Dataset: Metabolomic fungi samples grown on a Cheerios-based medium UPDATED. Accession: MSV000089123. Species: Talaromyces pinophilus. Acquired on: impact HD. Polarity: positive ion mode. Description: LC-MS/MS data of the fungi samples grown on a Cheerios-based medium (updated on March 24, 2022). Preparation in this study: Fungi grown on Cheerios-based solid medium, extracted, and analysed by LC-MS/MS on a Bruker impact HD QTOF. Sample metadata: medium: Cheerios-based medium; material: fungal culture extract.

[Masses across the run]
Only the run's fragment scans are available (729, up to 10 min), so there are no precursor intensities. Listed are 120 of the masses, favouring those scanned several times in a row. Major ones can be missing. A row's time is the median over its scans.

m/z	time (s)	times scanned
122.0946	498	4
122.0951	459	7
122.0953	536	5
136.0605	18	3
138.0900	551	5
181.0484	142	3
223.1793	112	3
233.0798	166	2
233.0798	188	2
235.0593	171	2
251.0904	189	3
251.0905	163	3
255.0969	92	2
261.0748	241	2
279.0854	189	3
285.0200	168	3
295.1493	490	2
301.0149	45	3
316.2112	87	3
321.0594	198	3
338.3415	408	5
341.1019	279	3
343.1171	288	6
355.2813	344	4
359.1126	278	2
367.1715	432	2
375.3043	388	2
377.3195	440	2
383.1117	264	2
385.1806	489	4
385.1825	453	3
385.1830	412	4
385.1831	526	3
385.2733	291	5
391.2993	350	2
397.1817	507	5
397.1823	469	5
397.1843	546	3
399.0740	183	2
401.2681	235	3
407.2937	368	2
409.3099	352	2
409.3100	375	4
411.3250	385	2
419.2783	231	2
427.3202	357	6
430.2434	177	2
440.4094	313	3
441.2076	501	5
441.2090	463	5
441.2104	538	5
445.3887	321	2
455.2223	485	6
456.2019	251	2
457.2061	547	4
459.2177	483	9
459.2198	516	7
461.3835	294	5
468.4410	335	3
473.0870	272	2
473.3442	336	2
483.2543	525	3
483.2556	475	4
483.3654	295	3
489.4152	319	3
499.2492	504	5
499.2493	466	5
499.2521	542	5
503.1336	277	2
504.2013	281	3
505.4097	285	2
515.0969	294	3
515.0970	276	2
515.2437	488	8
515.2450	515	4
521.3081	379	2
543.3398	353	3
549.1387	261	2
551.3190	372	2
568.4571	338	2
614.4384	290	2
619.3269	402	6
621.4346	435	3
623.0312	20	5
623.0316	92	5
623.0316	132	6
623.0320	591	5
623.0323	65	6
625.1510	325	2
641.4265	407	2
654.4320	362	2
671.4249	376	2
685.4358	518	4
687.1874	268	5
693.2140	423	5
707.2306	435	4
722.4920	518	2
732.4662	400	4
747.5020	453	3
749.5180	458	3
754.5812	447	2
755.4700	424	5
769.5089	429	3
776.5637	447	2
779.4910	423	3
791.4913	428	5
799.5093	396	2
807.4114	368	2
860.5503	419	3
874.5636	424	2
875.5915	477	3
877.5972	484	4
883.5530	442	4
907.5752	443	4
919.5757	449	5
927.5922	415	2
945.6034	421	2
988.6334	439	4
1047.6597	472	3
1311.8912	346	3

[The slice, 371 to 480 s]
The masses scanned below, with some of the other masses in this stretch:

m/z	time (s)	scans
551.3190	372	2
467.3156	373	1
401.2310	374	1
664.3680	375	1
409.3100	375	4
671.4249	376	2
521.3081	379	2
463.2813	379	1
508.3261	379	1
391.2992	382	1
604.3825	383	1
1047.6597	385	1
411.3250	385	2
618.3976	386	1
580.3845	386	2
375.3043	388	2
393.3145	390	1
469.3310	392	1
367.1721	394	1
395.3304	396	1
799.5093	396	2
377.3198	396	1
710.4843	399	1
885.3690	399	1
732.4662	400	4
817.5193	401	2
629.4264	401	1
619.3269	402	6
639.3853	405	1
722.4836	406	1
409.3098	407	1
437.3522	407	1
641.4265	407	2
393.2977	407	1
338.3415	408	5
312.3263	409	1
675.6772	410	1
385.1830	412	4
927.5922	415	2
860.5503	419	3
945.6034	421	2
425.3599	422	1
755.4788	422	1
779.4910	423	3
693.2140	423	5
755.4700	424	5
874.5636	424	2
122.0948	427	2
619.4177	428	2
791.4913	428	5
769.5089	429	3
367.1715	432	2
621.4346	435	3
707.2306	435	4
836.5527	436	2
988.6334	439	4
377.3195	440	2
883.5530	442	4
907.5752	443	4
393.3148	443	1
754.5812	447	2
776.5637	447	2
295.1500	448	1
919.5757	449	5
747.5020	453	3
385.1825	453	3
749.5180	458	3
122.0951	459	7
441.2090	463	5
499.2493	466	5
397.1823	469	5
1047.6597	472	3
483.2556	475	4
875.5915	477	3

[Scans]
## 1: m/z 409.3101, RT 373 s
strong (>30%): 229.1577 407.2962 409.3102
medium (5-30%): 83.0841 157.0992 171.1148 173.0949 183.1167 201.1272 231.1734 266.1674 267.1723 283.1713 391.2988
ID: Best ion formula, uncertain: C28H41O2+.
Fragment ions:
  83.0841: C6H11+
  157.0992: C12H13+
  171.1148: C13H15+
  173.0949: C12H13O+
  183.1167: C14H15+
  201.1272: C14H17O+
  229.1577: C16H21O+ loss of C12H20O
  231.1734: C16H23O+ loss of C12H18O
  267.1723: C19H23O+ loss of C9H18O
  391.2988: C28H39O+ loss of H2O
  409.3102: C28H41O2+ (precursor)

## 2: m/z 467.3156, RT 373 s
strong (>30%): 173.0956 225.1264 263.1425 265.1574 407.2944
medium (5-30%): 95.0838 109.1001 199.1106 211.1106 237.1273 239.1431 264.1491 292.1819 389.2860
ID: Neutral losses: C2H4O2 to 407.2944. By mass alone: 109.1001 C8H13+. Formula: undetermined. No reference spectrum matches.

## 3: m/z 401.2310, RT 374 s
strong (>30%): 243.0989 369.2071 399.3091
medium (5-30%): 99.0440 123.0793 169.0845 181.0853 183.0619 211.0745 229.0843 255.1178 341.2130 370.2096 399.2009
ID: Best ion formula, uncertain: C24H33O5+.

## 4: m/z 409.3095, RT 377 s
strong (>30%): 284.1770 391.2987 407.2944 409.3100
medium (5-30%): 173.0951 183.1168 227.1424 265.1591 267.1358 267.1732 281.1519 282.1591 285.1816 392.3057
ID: Best ion formula, uncertain: C28H41O2+.
Fragment ions:
  173.0951: C12H13O+
  227.1424: C16H19O+ loss of C12H22O
  267.1358: C18H19O2+ loss of C10H22
  267.1732: C19H23O+ loss of C9H18O
  281.1519: C19H21O2+ loss of C9H20
  282.1591: C19H22O2+•
  391.2987: C28H39O+ loss of H2O
  392.3057: C28H40O+•
  409.3100: C28H41O2+ (precursor)

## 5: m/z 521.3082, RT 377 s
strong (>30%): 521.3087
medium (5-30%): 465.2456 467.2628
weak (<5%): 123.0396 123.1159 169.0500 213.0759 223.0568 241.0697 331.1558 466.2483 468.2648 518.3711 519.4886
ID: Ion C27H46NaO8+, likely [M+Na]+ of C27H46O8; structure open. A better scan would help confirm this.
Fragment ions:
  123.1159: C9H15+
  223.0568: C9H12NaO5+
  241.0697: C11H13O6+
  465.2456: C23H38NaO8+ loss of C4H8
  521.3087: C27H46NaO8+ (precursor)

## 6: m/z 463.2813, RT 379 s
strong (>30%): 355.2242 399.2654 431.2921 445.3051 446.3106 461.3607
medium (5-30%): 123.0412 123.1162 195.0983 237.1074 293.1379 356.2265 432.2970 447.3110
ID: Best ion formula, uncertain: C28H40NaO4+. A better scan would help confirm this.

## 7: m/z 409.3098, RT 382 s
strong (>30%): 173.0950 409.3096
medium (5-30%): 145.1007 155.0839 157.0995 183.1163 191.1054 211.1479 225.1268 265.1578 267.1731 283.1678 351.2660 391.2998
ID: Best ion formula, uncertain: C28H41O2+.
Fragment ions:
  145.1007: C11H13+
  155.0839: C12H11+
  157.0995: C12H13+
  173.0950: C12H13O+
  183.1163: C14H15+
  191.1054: C12H15O2+
  211.1479: C16H19+ loss of C12H22O2
  225.1268: C16H17O+ loss of C12H24O
  265.1578: C19H21O+ loss of C9H20O
  267.1731: C19H23O+ loss of C9H18O
  283.1678: C19H23O2+ loss of C9H18
  351.2660: C25H35O+ loss of C3H6O
  409.3096: C28H41O2+ (precursor)

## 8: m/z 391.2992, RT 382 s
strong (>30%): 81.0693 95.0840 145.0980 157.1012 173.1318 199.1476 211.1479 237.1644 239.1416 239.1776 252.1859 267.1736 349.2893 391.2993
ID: Best ion formula, uncertain: C28H39O+. This ion alone may not settle the call.
Fragment ions:
  81.0693: C6H9+
  95.0840: C7H11+
  173.1318: C13H17+
  199.1476: C15H19+ loss of C13H20O
  211.1479: C16H19+ loss of C12H20O
  239.1416: C17H19O+ loss of C11H20
  239.1776: C18H23+ loss of C10H16O
  252.1859: C19H24+•
  267.1736: C19H23O+ loss of C9H16
  391.2993: C28H39O+ (precursor)

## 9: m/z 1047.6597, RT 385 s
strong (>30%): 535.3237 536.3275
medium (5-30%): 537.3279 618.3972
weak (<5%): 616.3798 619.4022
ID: Best ion formula, uncertain: C56H96NaO16+. This ion alone may not settle the call. Much of the strong signal is not assigned to this ion.

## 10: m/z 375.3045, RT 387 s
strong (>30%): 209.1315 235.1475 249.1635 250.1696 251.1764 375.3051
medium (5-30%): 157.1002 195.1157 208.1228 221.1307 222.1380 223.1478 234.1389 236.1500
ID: Candidate ion formulas, none certain: C28H39+ 0.83. Under C28H39+: assigned ions: 251.1764 C19H23+, 249.1635 C19H21+, 235.1475 C18H19+, 223.1478 C17H19+, 221.1307 C17H17+, 209.1315 C16H17+, 195.1157 C15H15+, 157.1002 C12H13+. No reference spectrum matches.

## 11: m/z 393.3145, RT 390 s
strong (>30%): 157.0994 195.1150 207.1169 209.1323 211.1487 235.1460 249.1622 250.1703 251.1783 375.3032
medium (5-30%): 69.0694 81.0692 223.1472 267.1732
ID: Best ion formula, uncertain: C28H41O+.
Fragment ions:
  69.0694: C5H9+
  81.0692: C6H9+
  157.0994: C12H13+
  195.1150: C15H15+ loss of C13H26O
  209.1323: C16H17+ loss of C12H24O
  223.1472: C17H19+ loss of C11H22O
  235.1460: C18H19+ loss of C10H22O
  249.1622: C19H21+ loss of C9H20O
  250.1703: C19H22+•
  251.1783: C19H23+ loss of C9H18O
  267.1732: C19H23O+ loss of C9H18
  375.3032: C28H39+ loss of H2O

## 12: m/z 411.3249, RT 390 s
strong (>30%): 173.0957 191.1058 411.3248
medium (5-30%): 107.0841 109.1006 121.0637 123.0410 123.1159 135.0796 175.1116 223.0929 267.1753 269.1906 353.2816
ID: Best ion formula, uncertain: C28H43O2+.
Fragment ions:
  107.0841: C8H11+
  109.1006: C8H13+
  121.0637: C8H9O+
  123.1159: C9H15+
  135.0796: C9H11O+
  173.0957: C12H13O+
  175.1116: C12H15O+
  191.1058: C12H15O2+
  353.2816: C25H37O+ loss of C3H6O
  411.3248: C28H43O2+ (precursor)

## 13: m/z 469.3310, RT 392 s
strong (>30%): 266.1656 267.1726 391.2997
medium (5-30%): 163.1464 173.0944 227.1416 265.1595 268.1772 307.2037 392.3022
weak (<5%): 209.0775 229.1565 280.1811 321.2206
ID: Best ion formula, uncertain: C30H45O4+.
Fragment ions:
  163.1464: C12H19+
  173.0944: C12H13O+
  227.1416: C16H19O+
  266.1656: C19H22O+•
  267.1726: C19H23O+
  307.2037: C22H27O+ loss of C8H18O3
  321.2206: C23H29O+ loss of C7H16O3

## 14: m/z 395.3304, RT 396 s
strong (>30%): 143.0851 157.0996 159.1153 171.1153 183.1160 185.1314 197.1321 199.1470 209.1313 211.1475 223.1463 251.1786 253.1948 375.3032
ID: The ion is C28H43O+.
Structure candidates, most likely first:
  Cerevisterol, CC(C)C(C)C=CC(C)C1CCC2C3=CC(O)C4(O)CC(O)CCC4(C)C3CCC21C as [M+H-2H2O]+, p=16%
  ergosta-5,7,22,24(28)-tetraen-3beta-ol, C=C(C=CC(C)C1CCC2C3=CC=C4CC(O)CCC4(C)C3CCC21C)C(C)C as [M+H]+, p=14%
  2beta,3beta,12alpha-trihydroxyergosta-7,22-diene, CC(C)C(C)C=CC(C)C1CCC2C3=CCC4CC(O)C(O)CC4(C)C3CC(O)C21C as [M+H-2H2O]+, p=6%
  other, p=64%
Fragment ions:
  143.0851: C11H11+
  157.0996: C12H13+
  159.1153: C12H15+
  171.1153: C13H15+
  183.1160: C14H15+
  185.1314: C14H17+
  197.1321: C15H17+ loss of C13H26O
  199.1470: C15H19+ loss of C13H24O
  209.1313: C16H17+ loss of C12H26O
  211.1475: C16H19+ loss of C12H24O
  223.1463: C17H19+ loss of C11H24O
  251.1786: C19H23+ loss of C9H20O
  253.1948: C19H25+ loss of C9H18O

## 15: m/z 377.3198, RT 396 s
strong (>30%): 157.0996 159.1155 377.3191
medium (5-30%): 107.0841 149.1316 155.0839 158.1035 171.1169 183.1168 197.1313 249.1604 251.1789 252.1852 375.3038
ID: Best ion formula, uncertain: C28H41+.
Fragment ions:
  107.0841: C8H11+
  149.1316: C11H17+
  155.0839: C12H11+
  157.0996: C12H13+
  159.1155: C12H15+
  197.1313: C15H17+ loss of C13H24
  249.1604: C19H21+ loss of C9H20
  251.1789: C19H23+ loss of C9H18
  252.1852: C19H24+•
  377.3191: C28H41+ (precursor)

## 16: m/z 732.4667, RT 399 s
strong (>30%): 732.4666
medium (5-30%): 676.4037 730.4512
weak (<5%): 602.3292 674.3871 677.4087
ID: Neutral losses: C4H8 to 676.4037. Candidate ion formulas, none certain: C41H66NO10+ 0.17. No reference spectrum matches.

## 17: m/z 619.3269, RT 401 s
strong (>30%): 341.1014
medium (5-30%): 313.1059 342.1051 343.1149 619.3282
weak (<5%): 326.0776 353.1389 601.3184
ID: Candidate ion formulas, none certain: C34H51O8S+ 0.38. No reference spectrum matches.

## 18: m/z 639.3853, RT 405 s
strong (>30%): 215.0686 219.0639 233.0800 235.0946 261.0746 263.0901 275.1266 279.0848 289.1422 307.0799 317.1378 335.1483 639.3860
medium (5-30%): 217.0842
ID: Best ion formula, uncertain: C36H56NaO8+.
Fragment ions:
  215.0686: C13H11O3+
  217.0842: C13H13O3+
  219.0639: C12H11O4+
  233.0800: C13H13O4+
  235.0946: C13H15O4+
  261.0746: C14H13O5+
  263.0901: C14H15O5+
  275.1266: C16H19O4+
  279.0848: C14H15O6+
  289.1422: C17H21O4+
  307.0799: C15H15O7+
  317.1378: C18H21O5+
  335.1483: C18H23O6+
  639.3860: C36H56NaO8+ (precursor)

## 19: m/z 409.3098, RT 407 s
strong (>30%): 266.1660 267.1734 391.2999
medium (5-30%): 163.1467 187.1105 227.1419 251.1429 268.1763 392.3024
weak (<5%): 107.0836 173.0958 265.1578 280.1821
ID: The ion is C28H41O2+.
Structure candidates for C28H40O2 [M+H]+, most likely first:
  CC(C)C(C)C=CC(C)C1CCC2=C3C=CC4=CC(=O)CCC4(C)C3(O)CCC21C, p=10%
  CC(C)C(C)C=CC(C)C1CC(O)C2C3=C(CCC12C)C1(C)CCC=CC1=CC3=O (in silico), p=4%
  CC(C)C(C)C=CC(C)C1CCC2(O)C3=CC=C4CC(=O)CCC4(C)C3=CCC12C (in silico), p=3%
  other, p=83%
Fragment ions:
  163.1467: C12H19+
  173.0958: C12H13O+
  187.1105: C13H15O+
  227.1419: C16H19O+ loss of C12H22O
  251.1429: C18H19O+ loss of C10H22O
  265.1578: C19H21O+ loss of C9H20O
  266.1660: C19H22O+•
  267.1734: C19H23O+ loss of C9H18O

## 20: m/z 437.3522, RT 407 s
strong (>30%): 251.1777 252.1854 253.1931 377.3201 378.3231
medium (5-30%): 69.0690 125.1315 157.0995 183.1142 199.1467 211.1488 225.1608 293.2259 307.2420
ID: By mass alone: 157.0995 C12H13+, 125.1315 C9H17+, 69.0690 C5H9+. Candidate ion formulas, none certain: C29H45N2O+ 0.36. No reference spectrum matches.

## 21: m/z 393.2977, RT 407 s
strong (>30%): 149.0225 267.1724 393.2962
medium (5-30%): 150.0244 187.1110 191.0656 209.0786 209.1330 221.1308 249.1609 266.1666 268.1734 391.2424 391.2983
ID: Best ion formula, uncertain: C22H42NaO4+. A better scan would help confirm this.

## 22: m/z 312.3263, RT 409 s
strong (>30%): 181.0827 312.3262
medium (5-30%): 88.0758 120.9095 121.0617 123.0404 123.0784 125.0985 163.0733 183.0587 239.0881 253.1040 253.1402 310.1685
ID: By mass alone: 88.0758 C4H10NO+. Formula: undetermined. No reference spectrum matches.

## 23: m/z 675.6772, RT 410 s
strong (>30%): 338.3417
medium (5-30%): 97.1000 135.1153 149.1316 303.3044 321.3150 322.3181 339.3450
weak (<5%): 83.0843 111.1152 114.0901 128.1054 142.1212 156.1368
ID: The ion is C44H87N2O2+.

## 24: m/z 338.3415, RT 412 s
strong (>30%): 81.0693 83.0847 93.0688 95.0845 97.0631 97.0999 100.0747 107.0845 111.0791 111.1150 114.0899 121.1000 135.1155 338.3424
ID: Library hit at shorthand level: FA 22:1 amide | C22H43NO | [M+H]+.
Fragment ions:
  81.0693: C6H9+
  83.0847: C6H11+
  93.0688: C7H9+
  95.0845: C7H11+
  97.0631: C6H9O+
  97.0999: C7H13+
  100.0747: C5H10NO+
  107.0845: C8H11+
  111.0791: C7H11O+
  114.0899: C6H12NO+
  121.1000: C9H13+
  135.1155: C10H15+
  338.3424: C22H44NO+ (precursor)

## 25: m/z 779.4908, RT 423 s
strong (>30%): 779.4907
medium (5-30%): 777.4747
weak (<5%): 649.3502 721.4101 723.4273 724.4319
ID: Best ion formula, uncertain: C43H71O12+. A better scan would help confirm this.

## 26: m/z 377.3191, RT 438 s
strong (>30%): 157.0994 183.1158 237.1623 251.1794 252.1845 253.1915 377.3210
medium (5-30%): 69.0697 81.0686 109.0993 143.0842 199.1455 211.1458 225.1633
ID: Best ion formula, uncertain: C28H41+.
Structure candidates, most likely first:
  CC(C)C(C)C=CC(C)C1CC=C2C3=C(CCC21C)C1(C)CCC(O)CC1=CC3 as [M+H-H2O]+, p=8%
  CC(C)C(C)C=CC(C)C1CCC2C3=CC=C4C=CCCC4(C)C3=CCC21C as [M+H]+, p=7%
  other, p=85%
Fragment ions:
  69.0697: C5H9+
  81.0686: C6H9+
  143.0842: C11H11+
  157.0994: C12H13+
  183.1158: C14H15+ loss of C14H26
  199.1455: C15H19+ loss of C13H22
  211.1458: C16H19+ loss of C12H22
  225.1633: C17H21+ loss of C11H20
  237.1623: C18H21+ loss of C10H20
  252.1845: C19H24+•
  377.3210: C28H41+ (precursor)

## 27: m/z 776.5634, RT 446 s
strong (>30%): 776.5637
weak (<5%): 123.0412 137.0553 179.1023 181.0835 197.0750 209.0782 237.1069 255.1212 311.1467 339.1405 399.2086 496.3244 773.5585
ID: Likely the lipid HexCer 37:3;O3 (C43H79NO9, [M+Na]+). This ion alone may not settle the call.
Fragment ions:
  179.1023: C9H16NaO2+
  181.0835: C10H13O3+
  237.1069: C11H18NaO4+
  255.1212: C13H19O5+
  311.1467: C16H23O6+
  496.3244: C27H46NO7+
  776.5637: C43H79NNaO9+ (precursor)

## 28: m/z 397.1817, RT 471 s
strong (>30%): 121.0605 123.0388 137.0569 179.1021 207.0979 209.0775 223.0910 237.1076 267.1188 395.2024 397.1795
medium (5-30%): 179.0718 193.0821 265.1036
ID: Ion C18H30NaO8+, likely [M+Na]+ of C18H30O8; structure open. A better scan would help confirm this.
Fragment ions:
  121.0605: C6H10NaO+
  137.0569: C6H10NaO2+
  179.1021: C9H16NaO2+
  193.0821: C9H14NaO3+
  207.0979: C10H16NaO3+ loss of C8H14O5
  209.0775: C9H14NaO4+ loss of C9H16O4
  237.1076: C11H18NaO4+ loss of C7H12O4
  265.1036: C12H18NaO5+ loss of C6H12O3
  267.1188: C12H20NaO5+ loss of C6H10O3
  397.1795: C18H30NaO8+ (precursor)

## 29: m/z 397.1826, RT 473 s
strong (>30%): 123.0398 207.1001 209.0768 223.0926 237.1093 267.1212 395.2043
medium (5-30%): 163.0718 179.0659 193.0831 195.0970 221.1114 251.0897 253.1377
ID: Ion C18H30NaO8+, likely [M+Na]+ of C18H30O8; structure open. A better scan would help confirm this.
Fragment ions:
  163.0718: C8H12NaO2+
  179.0659: C8H12NaO3+
  193.0831: C9H14NaO3+
  195.0970: C9H16NaO3+
  207.1001: C12H15O3+
  209.0768: C9H14NaO4+ loss of C9H16O4
  223.0926: C10H16NaO4+ loss of C8H14O4
  253.1377: C12H22NaO4+ loss of C6H8O4
  267.1212: C14H19O5+

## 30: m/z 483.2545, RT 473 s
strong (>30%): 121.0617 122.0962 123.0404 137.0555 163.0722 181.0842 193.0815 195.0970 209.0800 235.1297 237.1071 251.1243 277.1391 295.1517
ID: Best ion formula, uncertain: C23H40NaO9+. A better scan would help confirm this.
Fragment ions:
  121.0617: C6H10NaO+
  137.0555: C6H10NaO2+
  163.0722: C8H12NaO2+
  181.0842: C10H13O3+
  193.0815: C9H14NaO3+
  195.0970: C9H16NaO3+
  209.0800: C11H13O4+
  237.1071: C11H18NaO4+
  251.1243: C12H20NaO4+
  277.1391: C14H22NaO4+
  295.1517: C16H23O5+

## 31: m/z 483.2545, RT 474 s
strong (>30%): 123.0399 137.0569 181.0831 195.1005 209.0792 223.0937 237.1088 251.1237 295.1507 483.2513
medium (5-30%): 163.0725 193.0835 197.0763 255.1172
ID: Best ion formula, uncertain: C23H40NaO9+. A better scan would help confirm this.
Fragment ions:
  137.0569: C6H10NaO2+
  163.0725: C8H12NaO2+
  181.0831: C8H14NaO3+
  193.0835: C11H13O3+
  195.1005: C11H15O3+
  197.0763: C8H14NaO4+
  209.0792: C11H13O4+
  237.1088: C11H18NaO4+
  251.1237: C12H20NaO4+
  255.1172: C11H20NaO5+
  483.2513: C23H40NaO9+ (precursor)

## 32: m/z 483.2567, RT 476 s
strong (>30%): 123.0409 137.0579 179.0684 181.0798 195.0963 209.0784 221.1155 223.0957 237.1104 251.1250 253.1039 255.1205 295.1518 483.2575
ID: Best ion formula, uncertain: C23H40NaO9+. A better scan would help confirm this.
Fragment ions:
  137.0579: C8H9O2+
  179.0684: C10H11O3+
  209.0784: C11H13O4+
  221.1155: C13H17O3+
  223.0957: C12H15O4+
  237.1104: C13H17O4+
  255.1205: C13H19O5+
  295.1518: C16H23O5+
  483.2575: C23H40NaO9+ (precursor)

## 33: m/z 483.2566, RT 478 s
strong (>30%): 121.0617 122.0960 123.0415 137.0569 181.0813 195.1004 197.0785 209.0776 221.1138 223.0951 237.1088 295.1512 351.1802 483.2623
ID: Best ion formula, uncertain: C23H40NaO9+. A better scan would help confirm this.
Fragment ions:
  121.0617: C6H10NaO+
  137.0569: C6H10NaO2+
  181.0813: C8H14NaO3+
  195.1004: C11H15O3+
  197.0785: C10H13O4+
  209.0776: C9H14NaO4+
  221.1138: C11H18NaO3+
  223.0951: C12H15O4+
  237.1088: C11H18NaO4+

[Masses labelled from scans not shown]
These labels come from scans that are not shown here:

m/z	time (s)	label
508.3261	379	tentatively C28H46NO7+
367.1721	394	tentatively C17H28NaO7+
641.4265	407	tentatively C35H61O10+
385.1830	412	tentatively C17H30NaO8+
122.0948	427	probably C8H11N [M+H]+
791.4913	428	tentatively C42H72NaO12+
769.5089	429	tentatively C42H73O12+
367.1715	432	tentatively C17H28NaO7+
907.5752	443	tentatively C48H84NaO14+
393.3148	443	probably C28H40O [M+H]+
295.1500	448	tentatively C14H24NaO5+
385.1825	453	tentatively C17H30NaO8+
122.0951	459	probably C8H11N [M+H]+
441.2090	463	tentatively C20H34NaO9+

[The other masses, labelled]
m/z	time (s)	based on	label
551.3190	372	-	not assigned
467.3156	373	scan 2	not assigned
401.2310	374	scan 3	tentatively C24H33O5+
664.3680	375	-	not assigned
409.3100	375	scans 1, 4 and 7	tentatively C28H41O2+
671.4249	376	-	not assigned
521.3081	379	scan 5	probably C27H46O8 [M+Na]+
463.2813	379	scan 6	tentatively C28H40NaO4+
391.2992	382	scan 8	tentatively C28H39O+
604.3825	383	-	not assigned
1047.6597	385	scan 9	tentatively C56H96NaO16+ (the spectrum may be mixed)
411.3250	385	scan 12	tentatively C28H43O2+
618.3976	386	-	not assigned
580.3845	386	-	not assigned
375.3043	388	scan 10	not assigned
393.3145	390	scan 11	tentatively C28H41O+
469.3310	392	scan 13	tentatively C30H45O4+
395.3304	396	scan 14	C28H43O+
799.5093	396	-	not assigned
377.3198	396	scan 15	tentatively C28H41+
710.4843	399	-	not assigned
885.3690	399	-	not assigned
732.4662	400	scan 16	not assigned
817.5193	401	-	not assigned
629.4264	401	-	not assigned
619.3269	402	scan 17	not assigned
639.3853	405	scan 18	tentatively C36H56NaO8+
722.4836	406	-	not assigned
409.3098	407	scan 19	C28H41O2+
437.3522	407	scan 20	not assigned
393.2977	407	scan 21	tentatively C22H42NaO4+
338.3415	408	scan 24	putatively FA 22:1 amide, C22H43NO [M+H]+, usually a lab contaminant
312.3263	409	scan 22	not assigned
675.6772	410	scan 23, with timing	probably [2M+H]+ of the molecule that gives 338.3415 (putatively FA 22:1 amide), usually a lab contaminant
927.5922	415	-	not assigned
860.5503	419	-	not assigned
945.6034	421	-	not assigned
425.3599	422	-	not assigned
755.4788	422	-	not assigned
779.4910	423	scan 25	tentatively C43H71O12+
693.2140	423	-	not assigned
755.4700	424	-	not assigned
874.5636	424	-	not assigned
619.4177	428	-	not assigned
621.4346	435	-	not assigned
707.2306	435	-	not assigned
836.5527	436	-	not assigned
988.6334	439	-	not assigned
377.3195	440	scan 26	tentatively C28H41+
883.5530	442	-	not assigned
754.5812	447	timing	probably [M+H]+ of the molecule that gives 776.5637 (likely HexCer 37:3;O3)
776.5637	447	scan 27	likely HexCer 37:3;O3, C43H79NO9 [M+Na]+
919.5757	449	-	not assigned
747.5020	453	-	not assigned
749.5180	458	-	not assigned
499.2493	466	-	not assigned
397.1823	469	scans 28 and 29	probably C18H30O8 [M+Na]+
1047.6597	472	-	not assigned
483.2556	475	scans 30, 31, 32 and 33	tentatively C23H40NaO9+
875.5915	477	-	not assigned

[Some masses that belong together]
- At 408 s, 2 masses probably come from one molecule, putatively FA 22:1 amide (C22H43NO), usually a lab contaminant: 338.3415 [M+H]+ and 675.6772 [2M+H]+.
- At 447 s, 2 masses probably come from one molecule, likely HexCer 37:3;O3 (C43H79NO9): 776.5637 [M+Na]+ and 754.5812 [M+H]+.